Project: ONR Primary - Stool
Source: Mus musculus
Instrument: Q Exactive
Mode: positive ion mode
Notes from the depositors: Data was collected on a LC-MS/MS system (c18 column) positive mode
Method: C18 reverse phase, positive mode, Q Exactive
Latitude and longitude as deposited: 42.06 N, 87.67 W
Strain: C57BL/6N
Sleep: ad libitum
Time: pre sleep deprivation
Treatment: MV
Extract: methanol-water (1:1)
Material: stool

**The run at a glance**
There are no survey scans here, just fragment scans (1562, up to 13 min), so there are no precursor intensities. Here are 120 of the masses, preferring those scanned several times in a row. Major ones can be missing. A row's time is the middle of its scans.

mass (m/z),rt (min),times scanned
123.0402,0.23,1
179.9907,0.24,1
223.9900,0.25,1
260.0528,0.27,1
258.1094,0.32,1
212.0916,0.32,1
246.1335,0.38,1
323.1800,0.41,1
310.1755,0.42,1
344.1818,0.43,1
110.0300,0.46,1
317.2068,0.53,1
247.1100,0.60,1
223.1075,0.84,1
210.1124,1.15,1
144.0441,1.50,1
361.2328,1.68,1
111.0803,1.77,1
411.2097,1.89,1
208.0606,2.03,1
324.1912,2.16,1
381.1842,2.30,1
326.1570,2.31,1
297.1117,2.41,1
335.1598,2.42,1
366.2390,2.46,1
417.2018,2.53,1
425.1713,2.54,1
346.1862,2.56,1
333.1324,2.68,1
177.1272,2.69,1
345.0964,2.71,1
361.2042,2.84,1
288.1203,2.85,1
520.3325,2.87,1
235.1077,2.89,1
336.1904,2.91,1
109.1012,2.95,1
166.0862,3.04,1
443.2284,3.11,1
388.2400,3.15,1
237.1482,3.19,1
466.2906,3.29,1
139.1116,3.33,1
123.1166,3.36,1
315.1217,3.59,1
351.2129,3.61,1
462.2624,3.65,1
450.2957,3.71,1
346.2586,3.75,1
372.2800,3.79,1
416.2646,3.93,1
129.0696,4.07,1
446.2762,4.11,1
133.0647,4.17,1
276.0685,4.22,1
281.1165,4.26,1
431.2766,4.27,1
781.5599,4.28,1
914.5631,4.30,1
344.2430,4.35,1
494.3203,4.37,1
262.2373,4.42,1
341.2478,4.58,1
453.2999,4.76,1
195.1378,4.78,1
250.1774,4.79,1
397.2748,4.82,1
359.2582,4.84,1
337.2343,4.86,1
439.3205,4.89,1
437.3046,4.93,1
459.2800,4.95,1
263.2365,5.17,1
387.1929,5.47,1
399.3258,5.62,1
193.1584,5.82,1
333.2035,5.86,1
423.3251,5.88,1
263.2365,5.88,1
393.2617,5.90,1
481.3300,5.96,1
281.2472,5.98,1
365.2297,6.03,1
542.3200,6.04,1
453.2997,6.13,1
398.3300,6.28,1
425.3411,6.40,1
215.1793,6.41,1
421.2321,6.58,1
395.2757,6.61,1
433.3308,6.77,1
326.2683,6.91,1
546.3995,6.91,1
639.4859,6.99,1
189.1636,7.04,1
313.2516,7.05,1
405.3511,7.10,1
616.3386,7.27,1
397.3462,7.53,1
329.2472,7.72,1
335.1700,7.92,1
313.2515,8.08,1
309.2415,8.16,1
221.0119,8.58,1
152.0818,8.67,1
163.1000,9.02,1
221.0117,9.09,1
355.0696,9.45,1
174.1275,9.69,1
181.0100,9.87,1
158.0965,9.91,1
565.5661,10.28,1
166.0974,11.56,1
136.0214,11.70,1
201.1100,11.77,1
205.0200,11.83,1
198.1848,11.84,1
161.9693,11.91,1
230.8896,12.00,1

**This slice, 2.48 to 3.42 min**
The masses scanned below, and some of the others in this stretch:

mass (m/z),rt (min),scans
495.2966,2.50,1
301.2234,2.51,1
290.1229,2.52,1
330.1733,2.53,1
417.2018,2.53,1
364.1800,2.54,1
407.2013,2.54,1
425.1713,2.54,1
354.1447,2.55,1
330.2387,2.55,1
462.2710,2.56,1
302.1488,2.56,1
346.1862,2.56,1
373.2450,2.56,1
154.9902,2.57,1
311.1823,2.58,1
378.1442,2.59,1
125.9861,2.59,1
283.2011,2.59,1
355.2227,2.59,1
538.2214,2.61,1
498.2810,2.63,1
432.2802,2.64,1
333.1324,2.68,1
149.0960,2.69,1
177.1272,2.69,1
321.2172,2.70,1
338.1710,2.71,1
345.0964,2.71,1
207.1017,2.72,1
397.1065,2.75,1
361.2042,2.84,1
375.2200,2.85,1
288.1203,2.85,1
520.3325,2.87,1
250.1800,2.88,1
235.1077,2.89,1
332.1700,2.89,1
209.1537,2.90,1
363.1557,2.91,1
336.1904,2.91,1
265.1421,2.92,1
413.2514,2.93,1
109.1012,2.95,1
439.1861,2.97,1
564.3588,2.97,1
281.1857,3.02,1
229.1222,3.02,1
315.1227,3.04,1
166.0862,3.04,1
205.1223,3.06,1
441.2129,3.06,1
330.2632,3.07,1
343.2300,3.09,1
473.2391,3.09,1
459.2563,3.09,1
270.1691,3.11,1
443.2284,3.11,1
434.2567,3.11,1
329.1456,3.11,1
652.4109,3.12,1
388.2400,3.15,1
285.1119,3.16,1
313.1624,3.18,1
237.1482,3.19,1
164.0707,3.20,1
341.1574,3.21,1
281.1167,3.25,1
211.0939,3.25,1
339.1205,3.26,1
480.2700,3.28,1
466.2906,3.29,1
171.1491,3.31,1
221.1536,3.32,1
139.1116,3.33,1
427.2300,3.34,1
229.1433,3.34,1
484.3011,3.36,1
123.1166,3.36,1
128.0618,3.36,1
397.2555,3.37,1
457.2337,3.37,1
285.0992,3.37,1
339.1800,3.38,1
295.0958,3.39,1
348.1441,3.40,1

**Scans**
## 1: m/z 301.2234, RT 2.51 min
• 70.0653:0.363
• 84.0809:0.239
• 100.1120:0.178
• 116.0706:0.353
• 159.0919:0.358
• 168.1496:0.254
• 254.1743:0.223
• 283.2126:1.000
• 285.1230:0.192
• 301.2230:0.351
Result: Level 4: C14H28N4O3 | [M+H]+.
Peak assignments: 301.2230 C14H29N4O3+ precursor; 283.2126 C14H27N4O2+ (H2O lost); 168.1496 C9H18N3+; 159.0919 C10H11N2+; 116.0706 C5H10NO2+; 100.1120 C6H14N+; 84.0809 C5H10N+; 70.0653 C4H8N+

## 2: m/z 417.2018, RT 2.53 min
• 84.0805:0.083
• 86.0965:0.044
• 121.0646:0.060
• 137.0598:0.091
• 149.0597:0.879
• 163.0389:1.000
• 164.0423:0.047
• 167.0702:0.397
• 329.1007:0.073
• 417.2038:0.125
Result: Candidate ion formulas, none certain: C22H29N2O6+ 0.85. The first would be C22H28N2O6 as [M+H]+. Under C22H29N2O6+: peaks explained: 329.1007 C18H17O6+, 167.0702 C9H11O3+, 163.0389 C9H7O3+, 149.0597 C9H9O2+, 137.0598 C8H9O2+, 121.0646 C8H9O+, 86.0965 C5H12N+, 84.0805 C5H10N+.

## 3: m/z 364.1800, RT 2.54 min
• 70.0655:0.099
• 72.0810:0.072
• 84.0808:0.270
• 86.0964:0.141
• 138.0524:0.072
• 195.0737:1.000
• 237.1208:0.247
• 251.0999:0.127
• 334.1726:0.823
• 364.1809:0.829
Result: By mass alone: 86.0964 C5H12N+, 84.0808 C5H10N+, 72.0810 C4H10N+, 70.0655 C4H8N+. Commonly read as 84.0808 (lysine or pipecolate immonium), though other structures fit.

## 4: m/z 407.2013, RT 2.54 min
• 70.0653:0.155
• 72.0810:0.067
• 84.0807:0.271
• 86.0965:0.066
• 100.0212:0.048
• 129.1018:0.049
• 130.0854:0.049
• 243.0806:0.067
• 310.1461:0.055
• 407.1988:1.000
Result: By mass alone: 86.0965 C5H12N+, 84.0807 C5H10N+, 72.0810 C4H10N+, 70.0653 C4H8N+. Commonly read as 86.0965 (leucine or isoleucine immonium), 84.0807 (lysine or pipecolate immonium), 70.0653 (proline immonium), though other structures fit.

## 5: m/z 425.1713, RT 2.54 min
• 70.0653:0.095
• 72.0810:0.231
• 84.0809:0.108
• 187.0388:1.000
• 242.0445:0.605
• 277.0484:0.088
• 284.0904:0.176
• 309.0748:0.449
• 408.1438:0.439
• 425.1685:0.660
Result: C23H25N2O6+; most likely C23H24N2O6 as [M+H]+. No structure assigned.
Peak assignments: 425.1685 C23H25N2O6+ precursor; 408.1438 C23H22NO6+ (NH3 lost); 309.0748 C18H13O5+; 277.0484 C17H9O4+; 242.0445 C13H8NO4+; 187.0388 C11H7O3+; 84.0809 C5H10N+; 72.0810 C4H10N+; 70.0653 C4H8N+

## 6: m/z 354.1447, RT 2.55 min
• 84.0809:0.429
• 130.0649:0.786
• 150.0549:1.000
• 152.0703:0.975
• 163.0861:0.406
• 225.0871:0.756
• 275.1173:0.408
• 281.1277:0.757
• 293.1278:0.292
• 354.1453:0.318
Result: C19H20N3O4+; most likely C19H19N3O4 as [M+H]+. No structure assigned.
Possible structures for C19H19N3O4 [M+H]+ (probability): Cc1ncc(CO)c(C2NC(C(=O)O)Cc3c2[nH]c2ccccc32)c1O: 46%; Cc1ncc(CO)c(C=NC(Cc2c[nH]c3ccccc23)C(=O)O)c1O: 9%; O=C(O)C1=CC(=CC=NC(Cc2c[nH]c3ccccc23)C(=O)O)CCN1: 3%; other: 42%
Peak assignments: 354.1453 C19H20N3O4+ precursor; 293.1278 C18H17N2O2+ (CH3NO2 lost); 281.1277 C17H17N2O2+ (C2H3NO2 lost); 275.1173 C18H15N2O+ (CH5NO3 lost); 225.0871 C10H13N2O4+; 163.0861 C9H11N2O+; 152.0703 C8H10NO2+; 150.0549 C8H8NO2+; 130.0649 C9H8N+; 84.0809 C5H10N+

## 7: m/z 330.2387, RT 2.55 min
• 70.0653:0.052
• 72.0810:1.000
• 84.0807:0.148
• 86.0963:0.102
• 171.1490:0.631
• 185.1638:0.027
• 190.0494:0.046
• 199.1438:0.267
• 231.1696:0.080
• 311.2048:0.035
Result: C16H32N3O4+; most likely C16H31N3O4 as [M+H]+. No structure assigned.
Possible structures for C16H31N3O4 [M+H]+ (probability): Val-Val-Leu, CC(C)CC(NC(=O)C(NC(=O)C(N)C(C)C)C(C)C)C(=O)O: 29%; Val-Val-Ile, CCC(C)C(NC(=O)C(NC(=O)C(N)C(C)C)C(C)C)C(=O)O: 18%; other: 53%
Peak assignments: 231.1696 C11H23N2O3+ (C5H9NO lost); 199.1438 C10H19N2O2+; 171.1490 C9H19N2O+; 86.0963 C5H12N+; 84.0807 C5H10N+; 72.0810 C4H10N+; 70.0653 C4H8N+

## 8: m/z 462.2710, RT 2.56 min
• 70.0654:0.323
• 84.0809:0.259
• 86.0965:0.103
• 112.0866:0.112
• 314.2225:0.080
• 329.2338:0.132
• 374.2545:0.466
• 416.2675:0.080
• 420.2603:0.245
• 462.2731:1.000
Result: Ion formula probably C23H36N5O5+. A better scan would help confirm this.
Peak assignments: 462.2731 C23H36N5O5+ precursor; 420.2603 C21H34N5O4+ (C2H2O lost); 374.2545 C20H32N5O2+ (C3H4O3 lost); 329.2338 C19H29N4O+; 314.2225 C19H28N3O+; 112.0866 C5H10N3+; 86.0965 C5H12N+; 84.0809 C5H10N+; 70.0654 C4H8N+

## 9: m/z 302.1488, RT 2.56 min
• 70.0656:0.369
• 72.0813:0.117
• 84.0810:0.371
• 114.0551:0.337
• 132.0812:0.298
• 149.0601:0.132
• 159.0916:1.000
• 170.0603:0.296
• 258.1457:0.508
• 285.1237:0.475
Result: Likely trp-pro, NC(Cc1c[nH]c2ccccc12)C(=O)N1CCCC1C(=O)O or a close isomer (C16H19N3O3, [M+H]+). Class: Carboxylic acids and derivatives.
Peak assignments: 285.1237 C16H17N2O3+ (NH3 lost); 170.0603 C11H8NO+; 159.0916 C10H11N2+; 149.0601 C9H9O2+; 132.0812 C9H10N+; 114.0551 C5H8NO2+; 84.0810 C5H10N+; 72.0813 C4H10N+; 70.0656 C4H8N+

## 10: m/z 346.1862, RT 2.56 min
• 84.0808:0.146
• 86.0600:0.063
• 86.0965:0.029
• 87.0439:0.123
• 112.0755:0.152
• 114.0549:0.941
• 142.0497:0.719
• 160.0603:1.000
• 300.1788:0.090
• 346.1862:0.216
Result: By mass alone: 160.0603 C6H10NO4+, 142.0497 C6H8NO3+, 114.0549 C5H8NO2+, 112.0755 C6H10NO+, 87.0439 C4H7O2+, 86.0600 C4H8NO+, 84.0808 C5H10N+.

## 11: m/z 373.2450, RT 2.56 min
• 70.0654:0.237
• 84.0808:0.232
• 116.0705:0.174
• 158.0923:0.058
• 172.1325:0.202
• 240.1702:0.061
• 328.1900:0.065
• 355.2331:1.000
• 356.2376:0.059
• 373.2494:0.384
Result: Candidate ion formulas, none certain: C17H33N4O5+ 0.55. The first would be C17H32N4O5 as [M+H]+. Under C17H33N4O5+: assigned product ions: 355.2331 C17H31N4O4+, 240.1702 C12H22N3O2+, 172.1325 C9H18NO2+, 158.0923 C6H12N3O2+, 116.0705 C5H10NO2+, 84.0808 C5H10N+, 70.0654 C4H8N+.

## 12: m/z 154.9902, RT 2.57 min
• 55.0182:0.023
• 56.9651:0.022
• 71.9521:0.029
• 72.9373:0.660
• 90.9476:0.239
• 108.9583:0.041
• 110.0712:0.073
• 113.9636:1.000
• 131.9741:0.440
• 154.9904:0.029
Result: Likely inorganic or metal-containing ion.

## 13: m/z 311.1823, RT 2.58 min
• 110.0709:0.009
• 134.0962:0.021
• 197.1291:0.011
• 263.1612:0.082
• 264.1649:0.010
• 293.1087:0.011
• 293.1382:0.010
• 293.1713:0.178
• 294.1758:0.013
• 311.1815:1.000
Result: Ion formula probably C15H28NaO5+.
Peak assignments: 311.1815 C15H28NaO5+ precursor; 293.1713 C15H26NaO4+ (H2O lost); 263.1612 C14H24NaO3+ (CH4O2 lost)

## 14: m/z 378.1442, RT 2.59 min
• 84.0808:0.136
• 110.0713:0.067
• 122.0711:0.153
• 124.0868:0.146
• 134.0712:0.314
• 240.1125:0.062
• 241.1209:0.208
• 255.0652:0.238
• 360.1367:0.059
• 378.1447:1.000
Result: Formula only (level 4): C21H19N3O4, [M+H]+.
Peak assignments: 378.1447 C21H20N3O4+ precursor; 255.0652 C15H11O4+; 241.1209 C14H15N3O+•; 240.1125 C14H14N3O+; 134.0712 C7H8N3+; 124.0868 C6H10N3+; 122.0711 C6H8N3+; 110.0713 C5H8N3+; 84.0808 C5H10N+

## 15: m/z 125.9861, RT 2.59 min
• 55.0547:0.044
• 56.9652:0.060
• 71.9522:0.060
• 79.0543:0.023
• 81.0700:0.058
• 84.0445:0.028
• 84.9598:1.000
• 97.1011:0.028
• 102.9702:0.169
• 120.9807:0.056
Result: Reads as calcium adduct ion (CaC3H4NO2+).

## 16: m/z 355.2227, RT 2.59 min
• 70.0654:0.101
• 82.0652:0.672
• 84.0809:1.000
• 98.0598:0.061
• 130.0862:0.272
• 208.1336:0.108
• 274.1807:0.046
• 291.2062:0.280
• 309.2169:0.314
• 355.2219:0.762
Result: Ion formula probably C18H31N2O5+. A better scan would help confirm this.
Peak assignments: 355.2219 C18H31N2O5+ precursor; 309.2169 C17H29N2O3+ (CH2O2 lost); 291.2062 C17H27N2O2+ (CH2O2 + H2O lost); 274.1807 C17H24NO2+; 208.1336 C12H18NO2+; 130.0862 C6H12NO2+; 98.0598 C5H8NO+; 84.0809 C5H10N+; 82.0652 C5H8N+; 70.0654 C4H8N+

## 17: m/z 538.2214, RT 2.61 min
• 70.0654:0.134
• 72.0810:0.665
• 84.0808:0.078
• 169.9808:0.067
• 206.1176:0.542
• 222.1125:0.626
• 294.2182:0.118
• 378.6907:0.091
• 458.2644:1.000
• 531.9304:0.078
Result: C25H36N3O8S+; most likely C25H35N3O8S as [M+H]+. No structure assigned.
Peak assignments: 458.2644 C25H36N3O5+ (SO3 lost); 294.2182 C16H28N3O2+; 222.1125 C12H16NO3+; 206.1176 C12H16NO2+; 84.0808 C5H10N+; 72.0810 C4H10N+; 70.0654 C4H8N+

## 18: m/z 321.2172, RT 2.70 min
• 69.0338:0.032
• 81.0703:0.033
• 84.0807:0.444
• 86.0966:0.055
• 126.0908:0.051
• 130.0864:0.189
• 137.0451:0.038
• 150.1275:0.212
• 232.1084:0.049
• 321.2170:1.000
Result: Ion formula probably C18H29N2O3+. This ion alone may not settle the call.
Peak assignments: 321.2170 C18H29N2O3+ precursor; 232.1084 C14H16O3+•; 150.1275 C10H16N+; 130.0864 C6H12NO2+; 126.0908 C7H12NO+; 86.0966 C5H12N+; 84.0807 C5H10N+; 81.0703 C6H9+; 69.0338 C4H5O+

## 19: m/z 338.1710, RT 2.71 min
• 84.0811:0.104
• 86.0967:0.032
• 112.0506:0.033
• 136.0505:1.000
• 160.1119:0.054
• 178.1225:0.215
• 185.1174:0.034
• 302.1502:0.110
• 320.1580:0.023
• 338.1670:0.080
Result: Ion formula probably C16H24N3O5+.
Peak assignments: 338.1670 C16H24N3O5+ precursor; 302.1502 C16H20N3O3+ (2 H2O lost); 178.1225 C11H16NO+; 160.1119 C11H14N+; 136.0505 C6H6N3O+; 84.0811 C5H10N+

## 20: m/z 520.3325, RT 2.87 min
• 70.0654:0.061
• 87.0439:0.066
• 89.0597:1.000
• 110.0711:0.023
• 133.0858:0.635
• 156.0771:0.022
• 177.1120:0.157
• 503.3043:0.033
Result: Composition C22H50NO12+; not identified further. Class: Organooxygen compounds.
Peak assignments: 177.1120 C8H17O4+; 133.0858 C6H13O3+; 89.0597 C4H9O2+; 87.0439 C4H7O2+

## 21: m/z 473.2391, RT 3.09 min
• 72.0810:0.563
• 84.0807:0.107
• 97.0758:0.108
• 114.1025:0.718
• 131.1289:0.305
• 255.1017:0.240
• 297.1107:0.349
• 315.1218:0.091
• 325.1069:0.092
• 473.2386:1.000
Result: C24H33N4O6+; most likely C24H32N4O6 as [M+H]+. No structure assigned.
Peak assignments: 473.2386 C24H33N4O6+ precursor; 325.1069 C19H17O5+; 315.1218 C18H19O5+; 297.1107 C16H15N3O3+•; 255.1017 C16H15O3+; 131.1289 C5H15N4+; 114.1025 C5H12N3+; 97.0758 C5H9N2+; 84.0807 C5H10N+; 72.0810 C4H10N+

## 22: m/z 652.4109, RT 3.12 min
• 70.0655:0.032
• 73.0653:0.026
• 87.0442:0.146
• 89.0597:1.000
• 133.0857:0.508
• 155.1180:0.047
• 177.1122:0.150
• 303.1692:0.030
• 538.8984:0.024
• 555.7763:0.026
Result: C28H58O15, [M+NH4]+: HO-PEG14-OH or an isomer (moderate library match). OCCOCCOCCOCCOCCOCCOCCOCCOCCOCCOCCOCCOCCOCCO.
Peak assignments: 177.1122 C8H17O4+; 133.0857 C6H13O3+; 89.0597 C4H9O2+; 87.0442 C4H7O2+; 73.0653 C4H9O+

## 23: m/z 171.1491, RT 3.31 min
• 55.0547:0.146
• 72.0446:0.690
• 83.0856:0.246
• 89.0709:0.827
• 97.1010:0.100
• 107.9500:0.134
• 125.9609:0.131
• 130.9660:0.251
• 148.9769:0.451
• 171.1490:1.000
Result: [M+H]+ of C9H18N2O; best candidate, uncertain: 3-Cyclohexyl-1,1-dimethylurea, CN(C)C(=O)NC1CCCCC1.
Possible structures for C9H18N2O [M+H]+ (probability): 3-Cyclohexyl-1,1-dimethylurea, CN(C)C(=O)NC1CCCCC1: 58%; other: 42%
Peak assignments: 171.1490 C9H19N2O+ precursor; 97.1010 C7H13+ (C2H6N2O lost); 89.0709 C3H9N2O+ (C6H10 lost); 83.0856 C6H11+ (C3H8N2O lost); 72.0446 C3H6NO+ (C6H13N lost); 55.0547 C4H7+

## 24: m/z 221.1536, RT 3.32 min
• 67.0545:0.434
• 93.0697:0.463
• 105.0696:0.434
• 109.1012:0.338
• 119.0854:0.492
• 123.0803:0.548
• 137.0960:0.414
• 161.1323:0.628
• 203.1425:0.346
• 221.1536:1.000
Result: Precursor loses H2O to 203.1425, C2H4O2 to 161.1323. By mass alone: 161.1323 C12H17+, 137.0960 C9H13O+, 123.0803 C8H11O+, 119.0854 C9H11+, 109.1012 C8H13+, 105.0696 C8H9+, 93.0697 C7H9+, 67.0545 C5H7+.

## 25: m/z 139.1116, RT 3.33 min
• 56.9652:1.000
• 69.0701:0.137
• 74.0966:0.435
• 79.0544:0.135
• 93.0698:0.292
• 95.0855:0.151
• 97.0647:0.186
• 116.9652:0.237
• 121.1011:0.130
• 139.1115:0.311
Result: Composition C9H15O+; not identified further.

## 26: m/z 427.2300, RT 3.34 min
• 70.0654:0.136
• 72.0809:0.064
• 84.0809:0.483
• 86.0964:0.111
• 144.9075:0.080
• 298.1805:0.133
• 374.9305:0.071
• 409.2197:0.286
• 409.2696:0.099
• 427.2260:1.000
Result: Precursor loses H2O to 409.2197. By mass alone: 86.0964 C5H12N+, 84.0809 C5H10N+, 72.0809 C4H10N+, 70.0654 C4H8N+. Commonly read as 86.0964 (leucine or isoleucine immonium), 84.0809 (lysine or pipecolate immonium), 70.0654 (proline immonium), though other structures fit.

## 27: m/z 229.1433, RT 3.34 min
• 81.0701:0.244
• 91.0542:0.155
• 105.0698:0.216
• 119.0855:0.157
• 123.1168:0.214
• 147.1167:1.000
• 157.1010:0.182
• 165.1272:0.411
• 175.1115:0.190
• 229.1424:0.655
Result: Probably FA 12:2;O2, C12H20O4, as [M+H]+.
Peak assignments: 229.1424 C12H21O4+ precursor; 175.1115 C12H15O+ (3 H2O lost); 165.1272 C11H17O+ (CH2O2 + H2O lost); 157.1010 C12H13+; 147.1167 C11H15+; 123.1168 C9H15+; 119.0855 C9H11+; 105.0698 C8H9+; 91.0542 C7H7+; 81.0701 C6H9+

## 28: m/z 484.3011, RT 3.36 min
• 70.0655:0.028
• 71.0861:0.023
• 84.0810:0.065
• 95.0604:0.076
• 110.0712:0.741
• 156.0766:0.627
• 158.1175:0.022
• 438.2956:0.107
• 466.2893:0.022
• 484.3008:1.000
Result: C24H42N3O7+; most likely C24H41N3O7 as [M+H]+. No structure assigned. Class: Carboxylic acids and derivatives.
Possible structures for C24H41N3O7 [M+H]+ (probability): CC(CCCCCCCCCC(=O)NC(Cc1cnc[nH]1)C(=O)O)OC1OC(C)C(O)CC1O (in silico): 11%; other: 89%
Peak assignments: 484.3008 C24H42N3O7+ precursor; 438.2956 C23H40N3O5+ (CH2O2 lost); 156.0766 C6H10N3O2+; 110.0712 C5H8N3+; 95.0604 C5H7N2+; 84.0810 C5H10N+

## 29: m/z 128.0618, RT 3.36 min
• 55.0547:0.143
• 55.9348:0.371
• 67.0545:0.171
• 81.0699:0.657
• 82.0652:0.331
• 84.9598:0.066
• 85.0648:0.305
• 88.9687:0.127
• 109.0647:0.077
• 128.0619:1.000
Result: By mass alone: 67.0545 C5H7+.

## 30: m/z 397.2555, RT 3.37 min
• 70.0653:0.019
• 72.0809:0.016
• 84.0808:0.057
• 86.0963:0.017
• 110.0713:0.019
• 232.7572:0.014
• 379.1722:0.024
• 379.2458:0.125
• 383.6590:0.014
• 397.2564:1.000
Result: Candidate ion formulas, none certain: C18H33N6O4+ 0.80. The first would be C18H32N6O4 as [M+H]+. Under C18H33N6O4+: assigned product ions: 379.2458 C18H31N6O3+, 110.0713 C5H8N3+, 86.0963 C5H12N+, 84.0808 C5H10N+, 72.0809 C4H10N+, 70.0653 C4H8N+. Precursor loses H2O to 379.2458.

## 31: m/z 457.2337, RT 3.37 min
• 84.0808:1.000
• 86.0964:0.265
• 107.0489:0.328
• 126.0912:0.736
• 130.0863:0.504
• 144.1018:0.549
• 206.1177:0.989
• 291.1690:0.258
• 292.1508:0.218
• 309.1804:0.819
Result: Candidate ion formulas, none certain: C25H33N2O6+ 0.15. By mass alone: 144.1018 C7H14NO2+, 130.0863 C6H12NO2+, 126.0912 C7H12NO+, 107.0489 C7H7O+, 86.0964 C5H12N+, 84.0808 C5H10N+. Commonly read as 86.0964 (leucine or isoleucine immonium), 84.0808 (lysine or pipecolate immonium), though other structures fit.

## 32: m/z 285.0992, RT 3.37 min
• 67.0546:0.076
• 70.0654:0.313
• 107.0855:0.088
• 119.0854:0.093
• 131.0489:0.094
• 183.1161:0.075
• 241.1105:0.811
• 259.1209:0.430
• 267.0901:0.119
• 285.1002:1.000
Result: Precursor loses CO2 to 241.1105. By mass alone: 119.0854 C9H11+, 107.0855 C8H11+, 70.0654 C4H8N+, 67.0546 C5H7+. Commonly read as 70.0654 (proline immonium), though other structures fit.

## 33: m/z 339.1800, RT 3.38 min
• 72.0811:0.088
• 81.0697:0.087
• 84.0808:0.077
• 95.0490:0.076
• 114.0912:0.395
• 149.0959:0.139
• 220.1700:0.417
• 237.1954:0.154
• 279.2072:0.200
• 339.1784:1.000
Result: By mass alone: 149.0959 C10H13O+, 114.0912 C6H12NO+, 95.0490 C6H7O+, 84.0808 C5H10N+, 81.0697 C6H9+, 72.0811 C4H10N+. Commonly read as 84.0808 (lysine or pipecolate immonium), though other structures fit.

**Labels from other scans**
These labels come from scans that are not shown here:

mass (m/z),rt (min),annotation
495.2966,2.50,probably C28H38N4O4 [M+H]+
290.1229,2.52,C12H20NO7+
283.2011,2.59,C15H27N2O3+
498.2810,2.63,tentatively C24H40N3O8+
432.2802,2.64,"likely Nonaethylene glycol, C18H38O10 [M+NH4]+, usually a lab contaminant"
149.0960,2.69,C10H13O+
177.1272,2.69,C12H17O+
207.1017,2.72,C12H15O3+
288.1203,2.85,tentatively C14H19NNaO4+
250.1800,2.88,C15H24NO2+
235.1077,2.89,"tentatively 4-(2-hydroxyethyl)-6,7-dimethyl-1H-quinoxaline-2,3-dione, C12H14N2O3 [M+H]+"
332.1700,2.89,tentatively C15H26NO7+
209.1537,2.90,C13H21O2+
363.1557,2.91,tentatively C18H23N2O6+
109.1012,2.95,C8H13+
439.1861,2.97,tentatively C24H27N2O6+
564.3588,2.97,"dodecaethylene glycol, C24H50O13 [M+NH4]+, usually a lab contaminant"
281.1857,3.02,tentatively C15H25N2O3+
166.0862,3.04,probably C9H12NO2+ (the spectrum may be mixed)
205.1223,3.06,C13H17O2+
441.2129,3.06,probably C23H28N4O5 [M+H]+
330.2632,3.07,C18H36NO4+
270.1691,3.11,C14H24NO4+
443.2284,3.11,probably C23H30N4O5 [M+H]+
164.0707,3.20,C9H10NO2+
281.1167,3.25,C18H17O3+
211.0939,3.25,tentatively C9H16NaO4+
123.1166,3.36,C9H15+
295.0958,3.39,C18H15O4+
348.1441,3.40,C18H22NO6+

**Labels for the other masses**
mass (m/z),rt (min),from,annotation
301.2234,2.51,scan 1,probably C14H28N4O3 [M+H]+
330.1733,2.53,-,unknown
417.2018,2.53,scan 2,unknown
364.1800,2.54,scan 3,unknown
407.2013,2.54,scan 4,unknown
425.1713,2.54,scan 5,probably C23H24N2O6 [M+H]+
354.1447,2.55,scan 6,probably C19H19N3O4 [M+H]+
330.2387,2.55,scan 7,probably C16H31N3O4 [M+H]+
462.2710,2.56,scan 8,tentatively C23H36N5O5+
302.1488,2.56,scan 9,"likely trp-pro or an isomer, C16H19N3O3 [M+H]+"
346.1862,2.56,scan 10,unknown
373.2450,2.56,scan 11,unknown
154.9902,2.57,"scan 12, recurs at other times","probably an inorganic or metal-containing ion (perhaps background, or a peak's tail)"
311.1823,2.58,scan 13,tentatively C15H28NaO5+
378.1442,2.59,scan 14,probably C21H19N3O4 [M+H]+
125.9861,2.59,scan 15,probably a calcium adduct ion
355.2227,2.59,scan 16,tentatively C18H31N2O5+
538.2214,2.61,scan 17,probably C25H35N3O8S [M+H]+
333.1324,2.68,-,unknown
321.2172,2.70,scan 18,tentatively C18H29N2O3+
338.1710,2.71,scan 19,tentatively C16H24N3O5+
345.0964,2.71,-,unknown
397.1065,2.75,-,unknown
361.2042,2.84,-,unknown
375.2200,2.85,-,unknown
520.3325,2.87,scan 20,C22H50NO12+
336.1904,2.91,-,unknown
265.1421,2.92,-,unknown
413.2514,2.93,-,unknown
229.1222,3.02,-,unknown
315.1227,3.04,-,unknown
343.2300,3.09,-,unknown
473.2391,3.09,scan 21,probably C24H32N4O6 [M+H]+
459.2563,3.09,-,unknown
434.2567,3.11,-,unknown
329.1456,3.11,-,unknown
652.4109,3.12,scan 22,"tentatively HO-PEG14-OH or an isomer, C28H58O15 [M+NH4]+, usually a lab contaminant"
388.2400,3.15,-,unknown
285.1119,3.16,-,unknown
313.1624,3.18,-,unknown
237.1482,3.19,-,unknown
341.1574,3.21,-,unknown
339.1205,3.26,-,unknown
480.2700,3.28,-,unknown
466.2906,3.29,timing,probably [M+H-H2O]+ of the molecule that gives 484.3011 (C24H41N3O7)
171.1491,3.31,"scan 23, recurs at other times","tentatively 3-Cyclohexyl-1,1-dimethylurea, C9H18N2O [M+H]+ (perhaps background, or a peak's tail)"
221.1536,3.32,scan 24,unknown
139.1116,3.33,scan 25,probably C9H15O+
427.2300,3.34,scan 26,unknown
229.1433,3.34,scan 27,"likely FA 12:2;O2, C12H20O4 [M+H]+"
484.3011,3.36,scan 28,probably C24H41N3O7 [M+H]+
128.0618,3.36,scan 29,unknown
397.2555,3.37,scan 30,unknown
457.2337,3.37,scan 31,unknown
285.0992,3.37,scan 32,unknown
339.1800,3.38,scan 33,unknown

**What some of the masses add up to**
- At 3.36 min, 2 masses probably come from one molecule, C24H41N3O7: 484.3011 [M+H]+ and 466.2906 [M+H-H2O]+.